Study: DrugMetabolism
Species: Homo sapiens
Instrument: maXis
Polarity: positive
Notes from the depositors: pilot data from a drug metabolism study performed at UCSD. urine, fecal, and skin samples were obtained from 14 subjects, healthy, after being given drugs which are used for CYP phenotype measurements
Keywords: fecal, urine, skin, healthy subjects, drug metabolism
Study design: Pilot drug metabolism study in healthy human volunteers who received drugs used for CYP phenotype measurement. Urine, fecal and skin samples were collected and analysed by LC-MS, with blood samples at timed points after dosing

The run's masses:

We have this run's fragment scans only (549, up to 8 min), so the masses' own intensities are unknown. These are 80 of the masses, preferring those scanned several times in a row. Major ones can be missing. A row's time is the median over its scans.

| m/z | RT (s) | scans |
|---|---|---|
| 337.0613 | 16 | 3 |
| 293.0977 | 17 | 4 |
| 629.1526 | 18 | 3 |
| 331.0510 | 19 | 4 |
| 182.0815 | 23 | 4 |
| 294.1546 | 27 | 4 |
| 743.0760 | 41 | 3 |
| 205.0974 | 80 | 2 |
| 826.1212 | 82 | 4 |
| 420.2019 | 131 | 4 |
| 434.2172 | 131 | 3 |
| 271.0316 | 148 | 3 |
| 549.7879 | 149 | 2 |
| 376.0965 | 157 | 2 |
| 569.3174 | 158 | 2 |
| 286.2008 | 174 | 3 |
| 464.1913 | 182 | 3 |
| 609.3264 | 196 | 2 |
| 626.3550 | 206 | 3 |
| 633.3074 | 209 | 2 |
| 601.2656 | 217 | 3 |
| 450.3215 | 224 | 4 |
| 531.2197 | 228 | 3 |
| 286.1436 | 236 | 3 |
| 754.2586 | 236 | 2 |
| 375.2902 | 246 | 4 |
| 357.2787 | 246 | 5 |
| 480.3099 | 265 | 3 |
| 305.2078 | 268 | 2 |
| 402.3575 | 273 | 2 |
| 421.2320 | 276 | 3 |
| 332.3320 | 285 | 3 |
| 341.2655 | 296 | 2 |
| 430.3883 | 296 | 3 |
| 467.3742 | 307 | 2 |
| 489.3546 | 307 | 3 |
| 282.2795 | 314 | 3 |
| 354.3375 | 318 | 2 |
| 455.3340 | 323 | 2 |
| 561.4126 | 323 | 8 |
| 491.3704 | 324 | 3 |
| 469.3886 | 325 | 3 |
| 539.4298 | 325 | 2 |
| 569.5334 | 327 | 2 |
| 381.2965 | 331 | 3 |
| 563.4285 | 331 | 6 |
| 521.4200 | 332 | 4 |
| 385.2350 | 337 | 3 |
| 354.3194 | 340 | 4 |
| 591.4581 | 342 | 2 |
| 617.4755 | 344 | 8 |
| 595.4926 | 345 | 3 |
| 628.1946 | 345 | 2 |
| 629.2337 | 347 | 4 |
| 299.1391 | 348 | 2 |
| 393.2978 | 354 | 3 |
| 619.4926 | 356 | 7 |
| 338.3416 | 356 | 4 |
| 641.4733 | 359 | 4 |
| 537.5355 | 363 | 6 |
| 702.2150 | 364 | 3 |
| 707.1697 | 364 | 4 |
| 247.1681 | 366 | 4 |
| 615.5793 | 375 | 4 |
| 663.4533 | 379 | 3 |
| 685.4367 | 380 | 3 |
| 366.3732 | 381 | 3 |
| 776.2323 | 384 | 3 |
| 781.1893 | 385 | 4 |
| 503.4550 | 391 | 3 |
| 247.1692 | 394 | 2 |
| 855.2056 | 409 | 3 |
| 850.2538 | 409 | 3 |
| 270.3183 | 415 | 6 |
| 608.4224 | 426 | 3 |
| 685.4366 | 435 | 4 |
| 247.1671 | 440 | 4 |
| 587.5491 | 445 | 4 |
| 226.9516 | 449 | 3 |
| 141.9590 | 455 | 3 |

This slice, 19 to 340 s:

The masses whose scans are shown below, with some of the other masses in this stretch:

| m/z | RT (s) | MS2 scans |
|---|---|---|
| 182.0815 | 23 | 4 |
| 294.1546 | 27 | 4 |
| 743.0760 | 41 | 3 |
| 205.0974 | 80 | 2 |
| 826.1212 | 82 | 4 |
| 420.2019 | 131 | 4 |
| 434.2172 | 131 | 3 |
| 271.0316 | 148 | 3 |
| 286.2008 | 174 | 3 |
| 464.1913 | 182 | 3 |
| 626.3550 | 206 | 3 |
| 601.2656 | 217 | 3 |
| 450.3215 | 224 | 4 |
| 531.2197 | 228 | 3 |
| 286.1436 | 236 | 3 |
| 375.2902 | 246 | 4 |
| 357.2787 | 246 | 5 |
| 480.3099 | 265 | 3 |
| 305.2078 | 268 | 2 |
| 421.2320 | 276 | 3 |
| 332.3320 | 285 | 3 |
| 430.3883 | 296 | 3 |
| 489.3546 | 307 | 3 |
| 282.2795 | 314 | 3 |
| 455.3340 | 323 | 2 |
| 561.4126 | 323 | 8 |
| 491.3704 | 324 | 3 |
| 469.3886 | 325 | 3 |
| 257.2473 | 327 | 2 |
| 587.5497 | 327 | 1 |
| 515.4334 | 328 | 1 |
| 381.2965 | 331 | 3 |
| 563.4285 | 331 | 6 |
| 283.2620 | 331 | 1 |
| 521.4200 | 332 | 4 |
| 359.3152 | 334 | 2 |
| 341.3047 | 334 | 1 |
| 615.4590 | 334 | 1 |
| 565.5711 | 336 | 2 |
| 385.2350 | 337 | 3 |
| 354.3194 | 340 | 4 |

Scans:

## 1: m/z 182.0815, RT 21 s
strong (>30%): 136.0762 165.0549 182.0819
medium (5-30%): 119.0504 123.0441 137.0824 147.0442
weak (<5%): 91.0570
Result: Neutral formula C9H11NO3 ([M+H]+); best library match Tyrosine, SMILES Oc1ccc(CC(N)C(=O)O)cc1.
Peaks: m/z 119.0504 C8H7O+ | m/z 123.0441 C7H7O2+ | m/z 136.0762 C8H10NO+ | m/z 147.0442 C9H7O2+ | m/z 165.0549 C9H9O3+ | m/z 182.0819 C9H12NO3+ (precursor)

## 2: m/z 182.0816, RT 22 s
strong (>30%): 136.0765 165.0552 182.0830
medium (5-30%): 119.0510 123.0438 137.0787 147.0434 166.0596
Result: Putatively Tyrosine (C9H11NO3, [M+H]+): NC(Cc1ccc(O)cc1)C(=O)O.
Peaks: m/z 119.0510 C8H7O+ | m/z 123.0438 C7H7O2+ | m/z 136.0765 C8H10NO+ | m/z 147.0434 C9H7O2+ | m/z 165.0552 C9H9O3+ | m/z 182.0830 C9H12NO3+ (precursor)

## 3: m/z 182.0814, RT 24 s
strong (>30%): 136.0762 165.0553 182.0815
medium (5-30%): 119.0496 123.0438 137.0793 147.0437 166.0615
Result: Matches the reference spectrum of Tyrosine. Formula C9H11NO3, ion [M+H]+, structure NC(Cc1ccc(O)cc1)C(=O)O.
Peaks: m/z 119.0496 C8H7O+ | m/z 123.0438 C7H7O2+ | m/z 136.0762 C8H10NO+ | m/z 147.0437 C9H7O2+ | m/z 165.0553 C9H9O3+ | m/z 182.0815 C9H12NO3+ (precursor)

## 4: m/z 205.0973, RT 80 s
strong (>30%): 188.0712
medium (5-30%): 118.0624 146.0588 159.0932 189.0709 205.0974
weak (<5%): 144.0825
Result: [M+H]+, C11H12N2O2, c1cccc2c(CC(N)C(=O)O)c[nH]c12, Tryptophan [level 2] Could also be O=C(O)CNCc1c[nH]c2ccccc12.
Peaks: m/z 144.0825 C10H10N+ | m/z 146.0588 C9H8NO+ | m/z 159.0932 C10H11N2+ | m/z 188.0712 C11H10NO2+ | m/z 205.0974 C11H13N2O2+ (precursor)

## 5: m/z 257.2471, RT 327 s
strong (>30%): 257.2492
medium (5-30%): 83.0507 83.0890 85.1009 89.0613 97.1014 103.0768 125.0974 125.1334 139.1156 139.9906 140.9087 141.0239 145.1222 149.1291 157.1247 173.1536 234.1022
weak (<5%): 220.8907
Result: Ion C16H33O2+, likely [M+H]+ of C16H32O2; structure open. Class: Fatty Acyls.
Peaks: m/z 83.0507 C5H7O+ | m/z 85.1009 C6H13+ | m/z 97.1014 C7H13+ | m/z 103.0768 C5H11O2+ | m/z 125.0974 C8H13O+ | m/z 125.1334 C9H17+ | m/z 145.1222 C8H17O2+ | m/z 173.1536 C10H21O2+ | m/z 257.2492 C16H33O2+ (precursor)
Ranked candidates for C16H32O2 [M+H]+: Methyl pentadecanoate, CCCCCCCCCCCCCCC(=O)OC, p=0.17 | Tetradecyl acetate, CCCCCCCCCCCCCCOC(C)=O, p=0.06 | Palmitic acid, CCCCCCCCCCCCCCCC(=O)O, p=0.04 | 9,13-dimethyltetradecanoic acid, CC(C)CCCC(C)CCCCCCCC(=O)O, p=0.03 | other, p=0.70

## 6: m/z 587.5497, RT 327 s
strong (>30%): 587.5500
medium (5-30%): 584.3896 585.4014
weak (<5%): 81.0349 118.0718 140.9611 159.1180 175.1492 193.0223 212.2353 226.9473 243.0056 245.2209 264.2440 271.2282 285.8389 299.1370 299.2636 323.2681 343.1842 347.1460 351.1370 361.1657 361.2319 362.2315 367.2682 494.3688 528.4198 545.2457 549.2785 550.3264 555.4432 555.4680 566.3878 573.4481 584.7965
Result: Composition C36H72N2NaO2+; not identified further. This ion alone may not settle the call.

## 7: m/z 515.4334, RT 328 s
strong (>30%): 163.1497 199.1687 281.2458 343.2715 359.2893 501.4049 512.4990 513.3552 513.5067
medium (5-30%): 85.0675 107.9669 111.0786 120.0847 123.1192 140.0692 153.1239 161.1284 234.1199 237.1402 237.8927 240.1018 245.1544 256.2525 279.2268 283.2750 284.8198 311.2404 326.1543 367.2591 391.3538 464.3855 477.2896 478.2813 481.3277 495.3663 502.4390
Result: Tentative composition C30H59O6+. A better scan would help confirm this. Some main peaks are unassigned, so the spectrum may be mixed.

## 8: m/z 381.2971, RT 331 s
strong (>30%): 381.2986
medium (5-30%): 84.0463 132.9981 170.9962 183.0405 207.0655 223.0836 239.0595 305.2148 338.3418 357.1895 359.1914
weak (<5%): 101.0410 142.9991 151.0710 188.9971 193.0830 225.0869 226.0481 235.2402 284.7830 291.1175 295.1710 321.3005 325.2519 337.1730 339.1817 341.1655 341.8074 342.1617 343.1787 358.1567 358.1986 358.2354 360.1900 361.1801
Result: Composition C21H42NaO4+; not identified further. This ion alone may not settle the call.

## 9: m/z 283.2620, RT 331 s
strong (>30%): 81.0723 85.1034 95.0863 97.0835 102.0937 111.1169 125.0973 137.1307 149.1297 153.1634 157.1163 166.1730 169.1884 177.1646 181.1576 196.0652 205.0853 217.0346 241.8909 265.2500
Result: Tentative composition C18H35O2+.

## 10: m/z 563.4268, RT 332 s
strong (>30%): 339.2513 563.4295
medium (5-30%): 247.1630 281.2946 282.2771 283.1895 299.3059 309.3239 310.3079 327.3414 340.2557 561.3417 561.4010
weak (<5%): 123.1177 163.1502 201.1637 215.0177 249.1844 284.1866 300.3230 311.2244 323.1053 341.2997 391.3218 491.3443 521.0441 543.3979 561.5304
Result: Tentative composition C32H60NaO6+. A better scan would help confirm this.

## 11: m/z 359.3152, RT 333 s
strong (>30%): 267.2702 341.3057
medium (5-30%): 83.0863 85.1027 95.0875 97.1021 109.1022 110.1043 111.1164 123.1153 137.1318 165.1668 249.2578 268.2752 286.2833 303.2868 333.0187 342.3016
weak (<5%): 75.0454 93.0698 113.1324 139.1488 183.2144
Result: Probably MG 18:0, C21H42O4, as [M+H]+.
Peaks: m/z 75.0454 C3H7O2+ | m/z 83.0863 C6H11+ | m/z 85.1027 C6H13+ | m/z 93.0698 C7H9+ | m/z 95.0875 C7H11+ | m/z 97.1021 C7H13+ | m/z 109.1022 C8H13+ | m/z 111.1164 C8H15+ | m/z 113.1324 C8H17+ | m/z 137.1318 C10H17+ | m/z 139.1488 C10H19+ | m/z 249.2578 C18H33+ | m/z 267.2702 C18H35O+ | m/z 341.3057 C21H41O3+

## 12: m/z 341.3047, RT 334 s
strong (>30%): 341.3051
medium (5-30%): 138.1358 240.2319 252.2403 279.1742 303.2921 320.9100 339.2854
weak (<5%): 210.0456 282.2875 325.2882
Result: Tentative composition C21H41O3+. A better scan would help confirm this.

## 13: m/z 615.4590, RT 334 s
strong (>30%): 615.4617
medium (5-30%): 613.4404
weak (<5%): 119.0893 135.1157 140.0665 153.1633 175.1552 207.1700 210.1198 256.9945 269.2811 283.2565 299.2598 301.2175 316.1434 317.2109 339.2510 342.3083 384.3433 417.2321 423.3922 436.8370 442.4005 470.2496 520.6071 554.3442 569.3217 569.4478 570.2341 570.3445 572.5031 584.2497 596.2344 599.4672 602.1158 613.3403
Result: Tentative composition C38H63O6+. A better scan would help confirm this.

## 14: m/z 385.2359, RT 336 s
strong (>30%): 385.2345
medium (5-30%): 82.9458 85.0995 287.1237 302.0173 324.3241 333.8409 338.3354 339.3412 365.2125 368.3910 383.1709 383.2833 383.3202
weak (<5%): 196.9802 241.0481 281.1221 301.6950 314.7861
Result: Composition C22H34NaO4+; not identified further. This ion alone may not settle the call.

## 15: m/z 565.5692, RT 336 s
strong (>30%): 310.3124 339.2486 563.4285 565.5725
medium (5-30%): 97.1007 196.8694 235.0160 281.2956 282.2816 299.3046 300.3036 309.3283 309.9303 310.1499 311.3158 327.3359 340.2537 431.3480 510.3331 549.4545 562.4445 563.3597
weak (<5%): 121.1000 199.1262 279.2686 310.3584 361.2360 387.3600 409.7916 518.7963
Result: Composition C36H73N2O2+; not identified further. Some main peaks are unassigned, so the spectrum may be mixed.

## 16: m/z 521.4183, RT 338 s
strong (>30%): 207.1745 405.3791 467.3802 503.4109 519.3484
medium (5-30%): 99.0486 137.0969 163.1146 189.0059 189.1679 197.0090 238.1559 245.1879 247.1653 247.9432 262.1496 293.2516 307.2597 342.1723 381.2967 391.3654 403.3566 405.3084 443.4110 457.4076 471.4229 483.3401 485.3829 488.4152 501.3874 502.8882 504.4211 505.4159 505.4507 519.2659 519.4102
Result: Tentative composition C32H57O5+. A better scan would help confirm this. Some main peaks are unassigned, so the spectrum may be mixed.

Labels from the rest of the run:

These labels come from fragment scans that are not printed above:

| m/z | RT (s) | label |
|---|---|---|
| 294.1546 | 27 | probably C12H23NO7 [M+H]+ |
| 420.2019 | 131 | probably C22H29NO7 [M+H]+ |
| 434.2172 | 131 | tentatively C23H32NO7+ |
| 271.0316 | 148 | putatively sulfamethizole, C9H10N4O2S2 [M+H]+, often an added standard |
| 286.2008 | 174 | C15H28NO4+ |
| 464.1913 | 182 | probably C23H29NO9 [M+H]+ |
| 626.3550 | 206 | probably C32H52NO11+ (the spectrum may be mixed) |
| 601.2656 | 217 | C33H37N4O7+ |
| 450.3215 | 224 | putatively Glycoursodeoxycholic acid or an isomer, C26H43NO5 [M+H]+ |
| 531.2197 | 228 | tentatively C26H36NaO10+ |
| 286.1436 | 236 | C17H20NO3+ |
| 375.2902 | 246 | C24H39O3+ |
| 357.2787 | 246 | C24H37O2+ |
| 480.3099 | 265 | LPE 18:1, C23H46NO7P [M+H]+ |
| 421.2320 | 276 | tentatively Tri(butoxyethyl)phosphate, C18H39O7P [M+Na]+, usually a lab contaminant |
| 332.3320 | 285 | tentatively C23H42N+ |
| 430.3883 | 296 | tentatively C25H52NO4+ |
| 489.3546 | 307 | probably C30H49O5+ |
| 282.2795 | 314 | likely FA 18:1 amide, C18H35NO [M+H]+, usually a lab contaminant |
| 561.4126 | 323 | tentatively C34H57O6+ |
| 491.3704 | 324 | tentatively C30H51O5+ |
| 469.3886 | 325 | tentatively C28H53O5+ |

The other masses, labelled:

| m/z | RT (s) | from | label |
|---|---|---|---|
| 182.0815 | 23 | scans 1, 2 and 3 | putatively Tyrosine, C9H11NO3 [M+H]+ |
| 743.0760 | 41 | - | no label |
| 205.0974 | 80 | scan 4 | putatively Tryptophan or an isomer, C11H12N2O2 [M+H]+ |
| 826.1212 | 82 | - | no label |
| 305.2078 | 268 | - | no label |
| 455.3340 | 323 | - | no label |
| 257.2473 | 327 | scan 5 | probably C16H32O2 [M+H]+ |
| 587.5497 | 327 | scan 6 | probably C36H72N2NaO2+ |
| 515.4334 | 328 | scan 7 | tentatively C30H59O6+ (the spectrum may be mixed) |
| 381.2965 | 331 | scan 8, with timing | probably [M+Na]+ of the molecule that gives 359.3152 (likely MG 18:0) |
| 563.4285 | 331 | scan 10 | tentatively C32H60NaO6+ |
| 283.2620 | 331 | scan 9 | tentatively C18H35O2+ |
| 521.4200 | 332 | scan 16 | tentatively C32H57O5+ (the spectrum may be mixed) |
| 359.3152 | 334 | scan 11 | likely MG 18:0, C21H42O4 [M+H]+ |
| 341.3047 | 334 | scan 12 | tentatively C21H41O3+ |
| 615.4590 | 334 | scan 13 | tentatively C38H63O6+ |
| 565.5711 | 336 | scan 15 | probably C36H73N2O2+ (the spectrum may be mixed) |
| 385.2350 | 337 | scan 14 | probably C22H34NaO4+ |
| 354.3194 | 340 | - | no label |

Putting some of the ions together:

- At 334 s, 2 masses probably come from one molecule, likely MG 18:0 (C21H42O4): 359.3152 [M+H]+ and 381.2965 [M+Na]+.